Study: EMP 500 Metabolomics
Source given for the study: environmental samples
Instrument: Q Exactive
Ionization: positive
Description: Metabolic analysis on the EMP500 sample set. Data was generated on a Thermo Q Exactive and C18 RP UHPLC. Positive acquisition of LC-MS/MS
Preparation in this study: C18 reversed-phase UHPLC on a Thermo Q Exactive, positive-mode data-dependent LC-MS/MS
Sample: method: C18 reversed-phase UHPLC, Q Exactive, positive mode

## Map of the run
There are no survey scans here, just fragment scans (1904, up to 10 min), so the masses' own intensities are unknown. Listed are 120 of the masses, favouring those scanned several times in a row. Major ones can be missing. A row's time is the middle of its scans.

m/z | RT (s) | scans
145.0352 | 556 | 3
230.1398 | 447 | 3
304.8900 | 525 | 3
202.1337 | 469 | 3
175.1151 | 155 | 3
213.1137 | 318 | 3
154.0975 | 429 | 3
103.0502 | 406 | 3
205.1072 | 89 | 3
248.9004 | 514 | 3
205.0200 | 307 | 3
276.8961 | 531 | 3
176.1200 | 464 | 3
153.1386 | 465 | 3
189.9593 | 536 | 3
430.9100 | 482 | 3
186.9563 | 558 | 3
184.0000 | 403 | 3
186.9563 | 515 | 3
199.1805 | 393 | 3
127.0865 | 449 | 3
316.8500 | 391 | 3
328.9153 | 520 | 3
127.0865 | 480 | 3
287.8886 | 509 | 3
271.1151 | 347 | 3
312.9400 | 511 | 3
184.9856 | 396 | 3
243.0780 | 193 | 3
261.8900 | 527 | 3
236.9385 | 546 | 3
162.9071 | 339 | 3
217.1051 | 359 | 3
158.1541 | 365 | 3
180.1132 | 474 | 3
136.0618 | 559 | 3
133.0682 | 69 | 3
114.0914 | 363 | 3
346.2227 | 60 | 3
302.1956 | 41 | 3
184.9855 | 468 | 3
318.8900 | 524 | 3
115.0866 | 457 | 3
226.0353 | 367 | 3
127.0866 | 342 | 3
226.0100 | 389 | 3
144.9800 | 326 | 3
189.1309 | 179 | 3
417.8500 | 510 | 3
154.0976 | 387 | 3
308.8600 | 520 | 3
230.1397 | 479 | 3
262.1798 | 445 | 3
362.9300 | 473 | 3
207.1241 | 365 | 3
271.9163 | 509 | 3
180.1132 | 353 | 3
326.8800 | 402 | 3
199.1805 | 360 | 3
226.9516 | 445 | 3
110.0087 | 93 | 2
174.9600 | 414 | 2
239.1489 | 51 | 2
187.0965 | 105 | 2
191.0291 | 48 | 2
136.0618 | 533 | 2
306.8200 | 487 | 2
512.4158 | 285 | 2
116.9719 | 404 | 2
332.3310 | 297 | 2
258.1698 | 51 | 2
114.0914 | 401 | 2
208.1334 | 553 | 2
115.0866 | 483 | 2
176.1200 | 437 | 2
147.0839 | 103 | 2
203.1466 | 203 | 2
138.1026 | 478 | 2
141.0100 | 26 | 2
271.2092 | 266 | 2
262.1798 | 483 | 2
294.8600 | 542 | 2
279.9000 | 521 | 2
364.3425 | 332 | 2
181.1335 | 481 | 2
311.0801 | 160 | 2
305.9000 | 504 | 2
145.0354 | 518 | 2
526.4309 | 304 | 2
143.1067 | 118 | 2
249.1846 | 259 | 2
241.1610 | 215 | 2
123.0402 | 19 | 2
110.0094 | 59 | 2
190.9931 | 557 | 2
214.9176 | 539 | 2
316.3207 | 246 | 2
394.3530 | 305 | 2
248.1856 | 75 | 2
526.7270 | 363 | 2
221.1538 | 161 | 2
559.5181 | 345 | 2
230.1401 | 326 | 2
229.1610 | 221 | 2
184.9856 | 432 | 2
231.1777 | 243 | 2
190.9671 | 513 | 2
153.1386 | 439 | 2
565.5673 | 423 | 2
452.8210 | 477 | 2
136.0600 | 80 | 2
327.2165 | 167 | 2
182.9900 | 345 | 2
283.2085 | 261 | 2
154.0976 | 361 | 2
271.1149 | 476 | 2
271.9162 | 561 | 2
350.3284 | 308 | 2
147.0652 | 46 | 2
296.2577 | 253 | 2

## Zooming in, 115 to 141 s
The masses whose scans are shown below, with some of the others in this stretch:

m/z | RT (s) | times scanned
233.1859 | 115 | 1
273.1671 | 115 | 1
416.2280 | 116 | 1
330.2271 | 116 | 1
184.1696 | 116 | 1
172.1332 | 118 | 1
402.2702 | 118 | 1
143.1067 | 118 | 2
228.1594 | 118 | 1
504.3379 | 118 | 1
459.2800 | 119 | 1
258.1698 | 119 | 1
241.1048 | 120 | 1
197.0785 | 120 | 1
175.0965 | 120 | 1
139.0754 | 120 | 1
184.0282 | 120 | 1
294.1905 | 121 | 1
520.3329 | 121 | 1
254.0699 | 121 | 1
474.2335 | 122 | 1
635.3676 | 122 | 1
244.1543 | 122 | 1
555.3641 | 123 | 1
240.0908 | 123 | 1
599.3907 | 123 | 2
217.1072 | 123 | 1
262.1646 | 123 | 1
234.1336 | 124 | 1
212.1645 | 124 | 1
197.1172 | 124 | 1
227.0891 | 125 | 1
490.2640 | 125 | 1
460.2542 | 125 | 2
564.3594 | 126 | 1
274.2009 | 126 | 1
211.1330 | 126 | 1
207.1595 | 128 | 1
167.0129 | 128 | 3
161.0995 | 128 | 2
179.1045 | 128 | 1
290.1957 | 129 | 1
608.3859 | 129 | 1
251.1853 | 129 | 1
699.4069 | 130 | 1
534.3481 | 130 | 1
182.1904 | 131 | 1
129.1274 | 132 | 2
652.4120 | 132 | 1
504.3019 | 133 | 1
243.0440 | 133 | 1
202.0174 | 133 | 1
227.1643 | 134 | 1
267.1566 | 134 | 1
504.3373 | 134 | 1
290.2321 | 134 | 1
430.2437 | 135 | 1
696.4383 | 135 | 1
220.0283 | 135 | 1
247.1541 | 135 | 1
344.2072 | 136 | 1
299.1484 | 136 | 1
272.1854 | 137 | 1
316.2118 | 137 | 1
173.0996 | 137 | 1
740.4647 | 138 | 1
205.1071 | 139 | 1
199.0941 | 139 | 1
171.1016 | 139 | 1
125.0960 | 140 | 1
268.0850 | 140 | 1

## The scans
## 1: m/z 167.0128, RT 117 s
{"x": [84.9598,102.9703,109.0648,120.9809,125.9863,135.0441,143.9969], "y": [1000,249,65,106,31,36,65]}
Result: Reads as inorganic or metal-containing ion. Estimated probability 0.80.

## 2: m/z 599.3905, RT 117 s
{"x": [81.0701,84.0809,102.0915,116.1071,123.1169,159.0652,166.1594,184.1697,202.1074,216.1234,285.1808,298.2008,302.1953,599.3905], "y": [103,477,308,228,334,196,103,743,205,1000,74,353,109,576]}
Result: Ion formula probably C31H55N2O9+. Estimated probability 0.67.
Peak formulas, by exact mass:
- 599.3905 precursor
- 302.1953 C15H28NO5+
- 298.2008 C16H28NO4+
- 285.1808 C14H25N2O4+
- 216.1234 C10H18NO4+
- 202.1074 C9H16NO4+
- 184.1697 C11H22NO+
- 166.1594 C11H20N+
- 159.0652 C7H11O4+
- 123.1169 C9H15+
- 116.1071 C6H14NO+
- 102.0915 C5H12NO+
- 84.0809 C5H10N+
- 81.0701 C6H9+

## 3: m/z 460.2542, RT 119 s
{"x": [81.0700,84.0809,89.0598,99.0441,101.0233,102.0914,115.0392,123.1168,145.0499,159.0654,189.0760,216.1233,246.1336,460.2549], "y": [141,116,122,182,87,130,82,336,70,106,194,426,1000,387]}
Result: Ion formula probably C22H38NO9+. Estimated probability 0.87.
Peak formulas, by exact mass:
- 460.2549 precursor
- 246.1336 C11H20NO5+
- 216.1233 C10H18NO4+
- 189.0760 C8H13O5+
- 159.0654 C7H11O4+
- 145.0499 C6H9O4+
- 123.1168 C9H15+
- 115.0392 C5H7O3+
- 102.0914 C5H12NO+
- 101.0233 C4H5O3+
- 99.0441 C5H7O2+
- 89.0598 C4H9O2+
- 84.0809 C5H10N+
- 81.0700 C6H9+

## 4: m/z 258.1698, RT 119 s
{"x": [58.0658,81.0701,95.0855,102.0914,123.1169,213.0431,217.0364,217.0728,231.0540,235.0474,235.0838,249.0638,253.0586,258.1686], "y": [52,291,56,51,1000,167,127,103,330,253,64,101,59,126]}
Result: C13H24NO4+; most likely C13H20O4 as [M+NH4]+. No structure assigned. Estimated probability 0.93.
Peak formulas, by exact mass:
- 258.1686 precursor
- 123.1169 C9H15+
- 95.0855 C7H11+
- 81.0701 C6H9+

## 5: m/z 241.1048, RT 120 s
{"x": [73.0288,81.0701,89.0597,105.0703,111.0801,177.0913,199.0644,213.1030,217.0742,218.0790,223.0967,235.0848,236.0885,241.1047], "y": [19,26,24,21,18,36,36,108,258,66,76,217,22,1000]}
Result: The ion is C10H18NaO5+. Another ion of the same compound would help confirm this.

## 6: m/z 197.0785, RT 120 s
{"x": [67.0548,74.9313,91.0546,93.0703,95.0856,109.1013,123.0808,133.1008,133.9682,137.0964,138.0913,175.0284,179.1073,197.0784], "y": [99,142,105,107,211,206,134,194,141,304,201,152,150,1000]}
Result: Ion formula probably C8H14NaO4+. This spectrum alone may not be enough to confirm it.

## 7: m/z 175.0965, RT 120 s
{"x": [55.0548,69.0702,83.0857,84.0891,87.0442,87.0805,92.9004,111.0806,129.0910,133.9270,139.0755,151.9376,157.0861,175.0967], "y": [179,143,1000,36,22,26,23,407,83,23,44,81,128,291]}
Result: C8H14O4, seen as [M+H]+. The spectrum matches Suberic acid, O=C(O)CCCCCCC(=O)O (MSI level 2). Lipid shorthand: FA 8:1;O2. Compound class: Fatty Acyls.
Peak formulas, by exact mass:
- 175.0967 precursor
- 157.0861 C8H13O3+ (H2O lost)
- 139.0755 C8H11O2+ (2 H2O lost)
- 129.0910 C7H13O2+ (CH2O2 lost)
- 111.0806 C7H11O+ (CH2O2 + H2O lost)
- 87.0805 C5H11O+ (C3H4O3 lost)
- 83.0857 C6H11+ (C2H4O4 lost)
- 69.0702 C5H9+
- 55.0548 C4H7+

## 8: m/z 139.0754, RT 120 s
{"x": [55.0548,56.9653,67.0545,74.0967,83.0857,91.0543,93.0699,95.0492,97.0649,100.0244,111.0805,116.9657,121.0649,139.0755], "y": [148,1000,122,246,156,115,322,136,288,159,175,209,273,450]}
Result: The ion is C8H11O2+. Estimated probability 0.93.
Peak formulas, by exact mass:
- 139.0755 precursor
- 121.0649 C8H9O+ (H2O lost)
- 111.0805 C7H11O+ (CO lost)
- 97.0649 C6H9O+ (C2H2O lost)
- 95.0492 C6H7O+ (C2H4O lost)
- 93.0699 C7H9+ (CH2O2 lost)
- 91.0543 C7H7+ (CH4O2 lost)
- 83.0857 C6H11+ (C2O2 lost)
- 67.0545 C5H7+ (C3H4O2 lost)
- 55.0548 C4H7+ (C4H4O2 lost)

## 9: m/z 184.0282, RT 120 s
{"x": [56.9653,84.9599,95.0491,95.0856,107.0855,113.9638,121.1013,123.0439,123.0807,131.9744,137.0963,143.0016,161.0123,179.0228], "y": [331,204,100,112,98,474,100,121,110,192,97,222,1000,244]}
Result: Formula: undetermined. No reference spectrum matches.

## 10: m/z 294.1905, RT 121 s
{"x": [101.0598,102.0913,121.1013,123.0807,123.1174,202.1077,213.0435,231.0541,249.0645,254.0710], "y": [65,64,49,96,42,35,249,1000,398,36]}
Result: Ion formula probably C13H28NO6+. This scan alone may not settle the call. Some main peaks are unassigned, so the spectrum may be mixed.

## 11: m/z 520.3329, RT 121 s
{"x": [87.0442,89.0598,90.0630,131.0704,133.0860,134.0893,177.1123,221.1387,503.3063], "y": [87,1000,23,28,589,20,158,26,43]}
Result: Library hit: undecaethylene glycol; C22H46O12; [M+NH4]+; OCCOCCOCCOCCOCCOCCOCCOCCOCCOCCOCCO. Compound class: Organic oxygen compounds > Organooxygen compounds.
Peak formulas, by exact mass:
- 503.3063 C22H47O12+ (NH3 lost)
- 221.1387 C10H21O5+ from *CCOCCOCCOCCOCCO
- 177.1123 C8H17O4+ from *CCOCCOCCOCCO
- 133.0860 C6H13O3+ from *CCOCCOCCO
- 131.0704 C6H11O3+
- 89.0598 C4H9O2+ from *CCOCCO
- 87.0442 C4H7O2+

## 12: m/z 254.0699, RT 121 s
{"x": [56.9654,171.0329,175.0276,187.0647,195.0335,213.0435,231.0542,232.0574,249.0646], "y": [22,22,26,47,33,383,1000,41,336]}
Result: Reads as metal adduct ion. Estimated probability 0.73.

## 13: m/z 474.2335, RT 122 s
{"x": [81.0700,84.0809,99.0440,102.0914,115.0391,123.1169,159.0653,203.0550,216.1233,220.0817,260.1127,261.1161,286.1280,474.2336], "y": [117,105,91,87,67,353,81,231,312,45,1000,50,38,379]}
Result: Ion formula probably C22H36NO10+. Estimated probability 0.70.
Peak formulas, by exact mass:
- 474.2336 precursor
- 260.1127 C11H18NO6+
- 220.0817 C8H14NO6+
- 216.1233 C10H18NO4+
- 203.0550 C8H11O6+
- 159.0653 C7H11O4+
- 123.1169 C9H15+
- 115.0391 C5H7O3+
- 102.0914 C5H12NO+
- 99.0440 C5H7O2+
- 84.0809 C5H10N+
- 81.0700 C6H9+

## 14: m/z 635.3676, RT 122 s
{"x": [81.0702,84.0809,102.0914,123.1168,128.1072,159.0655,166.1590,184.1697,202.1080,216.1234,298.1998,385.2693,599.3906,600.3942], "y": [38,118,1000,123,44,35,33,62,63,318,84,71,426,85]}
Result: Precursor loses HCl to 599.3906. By mass alone: 123.1168 C9H15+, 102.0914 C5H12NO+, 84.0809 C5H10N+. Formula: undetermined. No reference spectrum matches.

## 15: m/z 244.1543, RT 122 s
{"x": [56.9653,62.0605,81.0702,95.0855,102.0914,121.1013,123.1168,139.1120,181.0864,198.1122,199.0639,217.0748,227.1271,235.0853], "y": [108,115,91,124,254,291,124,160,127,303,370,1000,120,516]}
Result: Ion formula probably C12H22NO4+.

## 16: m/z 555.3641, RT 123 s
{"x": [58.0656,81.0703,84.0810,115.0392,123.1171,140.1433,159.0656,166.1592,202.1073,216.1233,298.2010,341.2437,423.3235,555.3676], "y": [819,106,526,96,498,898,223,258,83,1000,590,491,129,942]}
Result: C29H51N2O8+; most likely C29H50N2O8 as [M+H]+. No structure assigned. Estimated probability 0.88.
Peak formulas, by exact mass:
- 555.3676 precursor
- 423.3235 C24H43N2O4+
- 341.2437 C18H33N2O4+
- 298.2010 C16H28NO4+
- 216.1233 C10H18NO4+
- 202.1073 C9H16NO4+
- 166.1592 C11H20N+
- 159.0656 C7H11O4+
- 140.1433 C9H18N+
- 123.1171 C9H15+
- 115.0392 C5H7O3+
- 84.0810 C5H10N+
- 81.0703 C6H9+
- 58.0656 C3H8N+

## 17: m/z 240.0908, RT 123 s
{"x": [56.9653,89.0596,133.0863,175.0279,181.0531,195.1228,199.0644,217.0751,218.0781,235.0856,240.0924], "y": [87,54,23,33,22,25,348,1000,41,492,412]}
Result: Reads as metal adduct ion. Estimated probability 0.56.

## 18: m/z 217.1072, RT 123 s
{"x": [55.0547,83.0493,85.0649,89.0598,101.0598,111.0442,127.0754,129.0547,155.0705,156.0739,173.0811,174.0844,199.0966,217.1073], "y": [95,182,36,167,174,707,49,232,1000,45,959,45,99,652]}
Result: The ion is C10H17O5+. Estimated probability 0.99.
Peak formulas, by exact mass:
- 217.1073 precursor
- 199.0966 C10H15O4+ (H2O lost)
- 173.0811 C8H13O4+ (C2H4O lost)
- 155.0705 C8H11O3+ (C2H6O2 lost)
- 129.0547 C6H9O3+ (C4H8O2 lost)
- 127.0754 C7H11O2+ (C3H6O3 lost)
- 111.0442 C6H7O2+
- 101.0598 C5H9O2+
- 89.0598 C4H9O2+
- 83.0493 C5H7O+
- 55.0547 C4H7+

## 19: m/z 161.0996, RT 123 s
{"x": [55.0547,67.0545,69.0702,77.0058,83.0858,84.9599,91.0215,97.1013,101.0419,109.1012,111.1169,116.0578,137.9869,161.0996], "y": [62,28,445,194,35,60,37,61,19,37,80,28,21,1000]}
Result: C8H17OS+; most likely C8H16OS as [M+H]+. No structure assigned. Estimated probability 0.83.
Peak formulas, by exact mass:
- 161.0996 precursor
- 111.1169 C8H15+ (H2OS lost)
- 109.1012 C8H13+
- 101.0419 C5H9S+ (C3H8O lost)
- 97.1013 C7H13+ (CH4OS lost)
- 91.0215 C3H7OS+ (C5H10 lost)
- 83.0858 C6H11+ (C2H6OS lost)
- 77.0058 C2H5OS+ (C6H12 lost)
- 69.0702 C5H9+ (C3H8OS lost)
- 67.0545 C5H7+
- 55.0547 C4H7+
Structure candidates for C8H16OS [M+H]+, most likely first:
- 22% 1-sulfinyloctane, CCCCCCCC=S=O
- 4% 3-butyl-1-oxido-2,3,4,5-tetrahydrothiophen-1-ium, CCCCC1CC[S+]([O-])C1
- 4% 2,4,6-trimethylthiane 1-oxide, CC1CC(C)S(=O)C(C)C1
- 70% something else

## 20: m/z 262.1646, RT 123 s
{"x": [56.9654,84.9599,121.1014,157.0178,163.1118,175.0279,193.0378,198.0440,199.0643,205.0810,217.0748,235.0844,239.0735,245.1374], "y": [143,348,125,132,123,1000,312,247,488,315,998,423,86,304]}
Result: The ion is C12H24NO5+. This scan alone may not settle the call. Some main peaks are unassigned, so the spectrum may be mixed.

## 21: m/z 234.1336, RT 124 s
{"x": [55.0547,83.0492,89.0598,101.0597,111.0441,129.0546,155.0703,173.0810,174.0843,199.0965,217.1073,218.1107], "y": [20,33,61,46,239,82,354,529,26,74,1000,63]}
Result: The ion is C10H20NO5+. Estimated probability 1.00.
Peak formulas, by exact mass:
- 217.1073 C10H17O5+ (NH3 lost)
- 199.0965 C10H15O4+ (H2O + NH3 lost)
- 173.0810 C8H13O4+ (C2H7NO lost)
- 155.0703 C8H11O3+
- 129.0546 C6H9O3+
- 111.0441 C6H7O2+
- 101.0597 C5H9O2+
- 89.0598 C4H9O2+

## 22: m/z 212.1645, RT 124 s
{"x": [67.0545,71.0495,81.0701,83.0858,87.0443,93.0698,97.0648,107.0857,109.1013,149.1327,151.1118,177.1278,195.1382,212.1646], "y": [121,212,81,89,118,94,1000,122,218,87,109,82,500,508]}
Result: The ion is C12H22NO2+. Estimated probability 0.99.
Peak formulas, by exact mass:
- 212.1646 precursor
- 195.1382 C12H19O2+ (NH3 lost)
- 177.1278 C12H17O+ (H2O + NH3 lost)
- 151.1118 C10H15O+ (C2H7NO lost)
- 149.1327 C11H17+ (CH5NO2 lost)
- 109.1013 C8H13+
- 107.0857 C8H11+
- 97.0648 C6H9O+
- 93.0698 C7H9+
- 87.0443 C4H7O2+
- 83.0858 C6H11+
- 81.0701 C6H9+
- 71.0495 C4H7O+
- 67.0545 C5H7+

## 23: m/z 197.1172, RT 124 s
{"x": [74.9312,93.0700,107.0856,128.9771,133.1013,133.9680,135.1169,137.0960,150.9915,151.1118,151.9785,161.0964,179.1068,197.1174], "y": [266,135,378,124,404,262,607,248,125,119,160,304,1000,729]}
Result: Tentative: Loliolide (C11H16O3, [M+H]+), C1C(O)CC2(C)OC(=O)C=C2C1(C)C, or a close isomer. Class: Organoheterocyclic compounds > Benzofurans.
Peak formulas, by exact mass:
- 197.1174 precursor
- 179.1068 C11H15O2+ (H2O lost)
- 161.0964 C11H13O+ (2 H2O lost)
- 151.1118 C10H15O+ (CH2O2 lost)
- 137.0960 C9H13O+ (C2H4O2 lost)
- 135.1169 C10H15+ (CH2O3 lost)
- 133.1013 C10H13+ (CH2O2 + H2O lost)
- 107.0856 C8H11+ (C3H6O3 lost)
- 93.0700 C7H9+

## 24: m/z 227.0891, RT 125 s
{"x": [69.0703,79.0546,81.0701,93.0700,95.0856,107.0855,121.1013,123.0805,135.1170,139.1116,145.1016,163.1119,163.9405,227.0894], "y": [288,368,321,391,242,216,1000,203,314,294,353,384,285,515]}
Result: C9H16NaO5+; most likely C9H16O5 as [M+Na]+. No structure assigned. Another ion of the same compound would help confirm this. Estimated probability 0.78.
Peak formulas, by exact mass:
- 227.0894 precursor
- 123.0805 C8H11O+
- 107.0855 C8H11+
- 95.0856 C7H11+
- 93.0700 C7H9+
- 81.0701 C6H9+
- 79.0546 C6H7+
- 69.0703 C5H9+

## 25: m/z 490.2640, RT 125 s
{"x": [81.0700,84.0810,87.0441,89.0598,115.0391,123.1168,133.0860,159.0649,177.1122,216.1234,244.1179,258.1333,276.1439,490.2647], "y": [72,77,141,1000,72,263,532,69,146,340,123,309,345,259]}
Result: Ion formula probably C23H40NO10+. Estimated probability 0.82.
Peak formulas, by exact mass:
- 490.2647 precursor
- 276.1439 C12H22NO6+
- 258.1333 C12H20NO5+
- 244.1179 C11H18NO5+
- 216.1234 C10H18NO4+
- 177.1122 C8H17O4+
- 159.0649 C7H11O4+
- 133.0860 C6H13O3+
- 123.1168 C9H15+
- 115.0391 C5H7O3+
- 89.0598 C4H9O2+
- 87.0441 C4H7O2+
- 84.0810 C5H10N+
- 81.0700 C6H9+

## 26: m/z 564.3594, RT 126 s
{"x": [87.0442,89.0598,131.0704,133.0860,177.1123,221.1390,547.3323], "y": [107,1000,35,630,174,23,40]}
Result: [M+NH4]+, C24H50O13, O(CCOCCOCCO)CCOCCOCCOCCOCCOCCOCCOCCOCCO, dodecaethylene glycol [level 2]. Compound class: Organic oxygen compounds / Organooxygen compounds.
Peak formulas, by exact mass:
- 547.3323 C24H51O13+ (NH3 lost)
- 221.1390 C10H21O5+ from *CCOCCOCCOCCOCCO
- 177.1123 C8H17O4+ from *CCOCCOCCOCCO
- 133.0860 C6H13O3+ from *CCOCCOCCO
- 131.0704 C6H11O3+
- 89.0598 C4H9O2+ from *CCOCCO
- 87.0442 C4H7O2+

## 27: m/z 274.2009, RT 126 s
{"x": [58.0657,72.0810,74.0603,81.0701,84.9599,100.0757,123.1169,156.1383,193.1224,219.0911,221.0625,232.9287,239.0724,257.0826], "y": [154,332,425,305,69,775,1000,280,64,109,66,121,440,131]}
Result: C14H28NO4+; most likely C14H27NO4 as [M+H]+. No structure assigned. Estimated probability 0.72.
Peak formulas, by exact mass:
- 193.1224 C12H17O2+
- 156.1383 C9H18NO+
- 123.1169 C9H15+
- 100.0757 C5H10NO+
- 81.0701 C6H9+
- 74.0603 C3H8NO+
- 72.0810 C4H10N+
- 58.0657 C3H8N+

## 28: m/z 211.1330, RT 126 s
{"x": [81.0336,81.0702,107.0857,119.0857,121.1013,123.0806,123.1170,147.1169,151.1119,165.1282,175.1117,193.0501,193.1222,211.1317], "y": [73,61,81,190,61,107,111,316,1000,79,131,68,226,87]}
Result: C12H19O3+; most likely C12H18O3 as [M+H]+. No structure assigned. Estimated probability 0.84.
Peak formulas, by exact mass:
- 211.1317 precursor
- 193.1222 C12H17O2+ (H2O lost)
- 175.1117 C12H15O+ (2 H2O lost)
- 165.1282 C11H17O+ (CH2O2 lost)
- 151.1119 C10H15O+ (C2H4O2 lost)
- 147.1169 C11H15+ (CH2O2 + H2O lost)
- 123.1170 C9H15+ (C3H4O3 lost)
- 123.0806 C8H11O+ (C4H8O2 lost)
- 121.1013 C9H13+ (C3H6O3 lost)
- 119.0857 C9H11+ (C3H8O3 lost)
- 107.0857 C8H11+
- 81.0702 C6H9+
- 81.0336 C5H5O+

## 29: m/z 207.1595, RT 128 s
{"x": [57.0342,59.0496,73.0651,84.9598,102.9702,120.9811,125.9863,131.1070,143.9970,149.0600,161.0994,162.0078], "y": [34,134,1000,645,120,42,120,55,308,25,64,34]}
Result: C10H23O4+; most likely C10H22O4 as [M+H]+. No structure assigned. Some main peaks are unassigned, so the spectrum may be mixed.

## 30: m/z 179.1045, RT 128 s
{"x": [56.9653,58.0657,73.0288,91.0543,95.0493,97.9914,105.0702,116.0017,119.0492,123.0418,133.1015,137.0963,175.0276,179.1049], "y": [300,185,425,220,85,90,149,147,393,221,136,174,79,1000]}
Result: Ion formula probably C9H16NaO2+.

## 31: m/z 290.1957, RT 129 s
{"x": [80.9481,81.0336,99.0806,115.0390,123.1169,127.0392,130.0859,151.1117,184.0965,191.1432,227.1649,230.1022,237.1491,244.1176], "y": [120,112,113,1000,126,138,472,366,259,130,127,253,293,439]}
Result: Ion formula probably C14H28NO5+. Estimated probability 0.54.
Peak formulas, by exact mass:
- 237.1491 C14H21O3+ (2 H2O + NH3 lost)
- 227.1649 C13H23O3+ (CH5NO2 lost)
- 191.1432 C13H19O+
- 151.1117 C10H15O+
- 130.0859 C6H12NO2+
- 127.0392 C6H7O3+
- 123.1169 C9H15+
- 115.0390 C5H7O3+
- 99.0806 C6H11O+
- 81.0336 C5H5O+

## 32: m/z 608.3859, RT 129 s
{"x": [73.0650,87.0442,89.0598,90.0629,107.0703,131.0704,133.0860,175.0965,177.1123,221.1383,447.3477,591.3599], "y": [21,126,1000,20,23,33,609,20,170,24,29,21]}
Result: Formula C26H54O14, ion [M+NH4]+. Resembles HO-PEG13-OH (OCCOCCOCCOCCOCCOCCOCCOCCOCCOCCOCCOCCOCCO) but not peak for peak; possibly an isomer.
Peak formulas, by exact mass:
- 221.1383 C10H21O5+
- 177.1123 C8H17O4+
- 133.0860 C6H13O3+
- 89.0598 C4H9O2+
- 87.0442 C4H7O2+
- 73.0650 C4H9O+

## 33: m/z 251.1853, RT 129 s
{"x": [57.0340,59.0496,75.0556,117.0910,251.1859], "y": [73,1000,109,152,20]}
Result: [M+H]+ of C12H26O5; best candidate, uncertain: Tetrapropylene glycol, CC(O)COC(C)COC(C)COC(C)CO. Estimated probability 0.52. Likely class: Organooxygen compounds.
Peak formulas, by exact mass:
- 251.1859 precursor
- 117.0910 C6H13O2+
- 59.0496 C3H7O+
- 57.0340 C3H5O+
Structure candidates for C12H26O5 [M+H]+, most likely first:
- 52% Tetrapropylene glycol, CC(O)COC(C)COC(C)COC(C)CO
- 7% CC(O)COCC(C)OC(C)COCC(C)O
- 6% 1-[2-[2-(2-hydroxypropoxy)propoxy]propoxy]propan-2-ol, CC(O)COCC(C)OCC(C)OCC(C)O
- 4% 3-[3-[3-(3-hydroxypropoxy)propoxy]propoxy]propan-1-ol, OCCCOCCCOCCCOCCCO
- 31% something else

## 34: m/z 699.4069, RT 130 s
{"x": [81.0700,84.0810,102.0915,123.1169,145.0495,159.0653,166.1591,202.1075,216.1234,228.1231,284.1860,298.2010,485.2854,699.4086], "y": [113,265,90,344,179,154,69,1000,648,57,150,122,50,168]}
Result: Ion formula probably C36H55N6O8+. Another ion of the same compound would help confirm this. Estimated probability 0.72.
Peak formulas, by exact mass:
- 699.4086 precursor
- 298.2010 C16H28NO4+
- 228.1231 C11H18NO4+
- 216.1234 C10H18NO4+
- 202.1075 C9H16NO4+
- 166.1591 C11H20N+
- 159.0653 C7H11O4+
- 145.0495 C6H9O4+
- 123.1169 C9H15+
- 102.0915 C5H12NO+
- 84.0810 C5H10N+
- 81.0700 C6H9+

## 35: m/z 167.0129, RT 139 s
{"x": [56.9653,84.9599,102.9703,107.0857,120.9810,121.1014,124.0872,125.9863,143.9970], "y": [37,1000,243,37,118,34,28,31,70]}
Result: Reads as inorganic or metal-containing ion. Estimated probability 0.80.

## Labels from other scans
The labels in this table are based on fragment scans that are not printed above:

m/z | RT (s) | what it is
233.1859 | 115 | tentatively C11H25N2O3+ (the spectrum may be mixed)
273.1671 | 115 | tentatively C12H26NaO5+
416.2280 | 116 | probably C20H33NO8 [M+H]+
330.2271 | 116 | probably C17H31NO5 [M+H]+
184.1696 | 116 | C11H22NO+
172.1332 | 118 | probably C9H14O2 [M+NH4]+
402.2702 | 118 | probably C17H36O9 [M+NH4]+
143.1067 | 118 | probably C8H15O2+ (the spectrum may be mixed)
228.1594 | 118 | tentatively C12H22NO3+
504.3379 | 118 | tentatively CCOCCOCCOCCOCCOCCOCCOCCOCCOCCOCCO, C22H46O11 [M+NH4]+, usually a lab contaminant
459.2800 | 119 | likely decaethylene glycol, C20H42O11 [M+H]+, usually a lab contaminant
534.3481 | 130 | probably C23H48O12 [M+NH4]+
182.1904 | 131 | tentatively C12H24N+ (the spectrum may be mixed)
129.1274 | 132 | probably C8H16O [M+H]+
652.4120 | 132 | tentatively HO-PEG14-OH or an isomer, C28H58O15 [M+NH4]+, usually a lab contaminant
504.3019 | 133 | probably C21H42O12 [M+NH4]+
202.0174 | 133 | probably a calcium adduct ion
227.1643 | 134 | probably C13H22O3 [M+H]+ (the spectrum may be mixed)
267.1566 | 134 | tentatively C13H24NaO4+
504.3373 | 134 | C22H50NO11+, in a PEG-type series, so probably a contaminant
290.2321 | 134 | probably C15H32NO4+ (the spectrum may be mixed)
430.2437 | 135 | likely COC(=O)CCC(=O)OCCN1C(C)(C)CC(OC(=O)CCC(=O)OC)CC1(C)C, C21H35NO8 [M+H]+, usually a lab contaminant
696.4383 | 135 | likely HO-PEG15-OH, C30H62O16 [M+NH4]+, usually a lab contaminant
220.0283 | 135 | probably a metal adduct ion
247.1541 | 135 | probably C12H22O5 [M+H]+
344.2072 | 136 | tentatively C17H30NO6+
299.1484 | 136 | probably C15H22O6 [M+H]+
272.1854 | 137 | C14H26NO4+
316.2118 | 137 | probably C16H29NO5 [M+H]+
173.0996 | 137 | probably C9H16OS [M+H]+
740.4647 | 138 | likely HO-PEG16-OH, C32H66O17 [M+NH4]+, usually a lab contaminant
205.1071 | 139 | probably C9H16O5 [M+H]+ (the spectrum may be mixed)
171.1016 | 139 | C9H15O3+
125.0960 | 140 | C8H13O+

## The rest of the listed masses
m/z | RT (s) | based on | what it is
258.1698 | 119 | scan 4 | probably C13H20O4 [M+NH4]+
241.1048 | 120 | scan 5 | probably C10H18NaO5+
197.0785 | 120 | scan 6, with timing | probably [M+Na]+ of the molecule that gives 175.0965 (putatively Suberic acid)
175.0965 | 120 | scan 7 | putatively Suberic acid, C8H14O4 [M+H]+
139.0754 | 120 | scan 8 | C8H11O2+
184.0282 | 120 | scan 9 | unassigned
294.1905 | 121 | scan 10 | tentatively C13H28NO6+ (the spectrum may be mixed)
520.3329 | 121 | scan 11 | putatively undecaethylene glycol, C22H46O12 [M+NH4]+, usually a lab contaminant
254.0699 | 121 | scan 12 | probably a metal adduct ion
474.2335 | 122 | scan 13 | tentatively C22H36NO10+
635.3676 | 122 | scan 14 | unassigned
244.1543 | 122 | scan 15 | tentatively C12H22NO4+
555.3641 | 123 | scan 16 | probably C29H50N2O8 [M+H]+
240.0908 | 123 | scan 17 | probably a metal adduct ion
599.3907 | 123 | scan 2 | tentatively C31H55N2O9+
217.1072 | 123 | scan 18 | C10H17O5+
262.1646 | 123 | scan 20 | probably C12H24NO5+ (the spectrum may be mixed)
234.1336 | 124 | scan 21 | C10H20NO5+
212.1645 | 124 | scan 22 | C12H22NO2+
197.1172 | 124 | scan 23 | tentatively Loliolide or an isomer, C11H16O3 [M+H]+
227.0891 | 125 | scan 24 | probably C9H16O5 [M+Na]+
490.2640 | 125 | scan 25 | tentatively C23H40NO10+
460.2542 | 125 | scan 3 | tentatively C22H38NO9+
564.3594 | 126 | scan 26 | putatively dodecaethylene glycol, C24H50O13 [M+NH4]+, usually a lab contaminant
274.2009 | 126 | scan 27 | probably C14H27NO4 [M+H]+
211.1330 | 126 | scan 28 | probably C12H18O3 [M+H]+
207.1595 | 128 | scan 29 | probably C10H22O4 [M+H]+ (the spectrum may be mixed)
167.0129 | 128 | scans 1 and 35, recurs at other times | probably an inorganic or metal-containing ion (perhaps background, or a peak's tail)
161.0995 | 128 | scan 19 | probably C8H16OS [M+H]+
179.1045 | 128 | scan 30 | tentatively C9H16NaO2+
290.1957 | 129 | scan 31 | tentatively C14H28NO5+
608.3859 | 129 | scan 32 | tentatively HO-PEG13-OH or an isomer, C26H54O14 [M+NH4]+, usually a lab contaminant
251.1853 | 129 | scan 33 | tentatively Tetrapropylene glycol, C12H26O5 [M+H]+, usually a lab contaminant
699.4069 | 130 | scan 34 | tentatively C36H55N6O8+
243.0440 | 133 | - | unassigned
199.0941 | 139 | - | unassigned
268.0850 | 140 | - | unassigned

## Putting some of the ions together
- At 120 s, 2 masses probably come from one molecule, putatively Suberic acid (C8H14O4): 175.0965 [M+H]+ and 197.0785 [M+Na]+.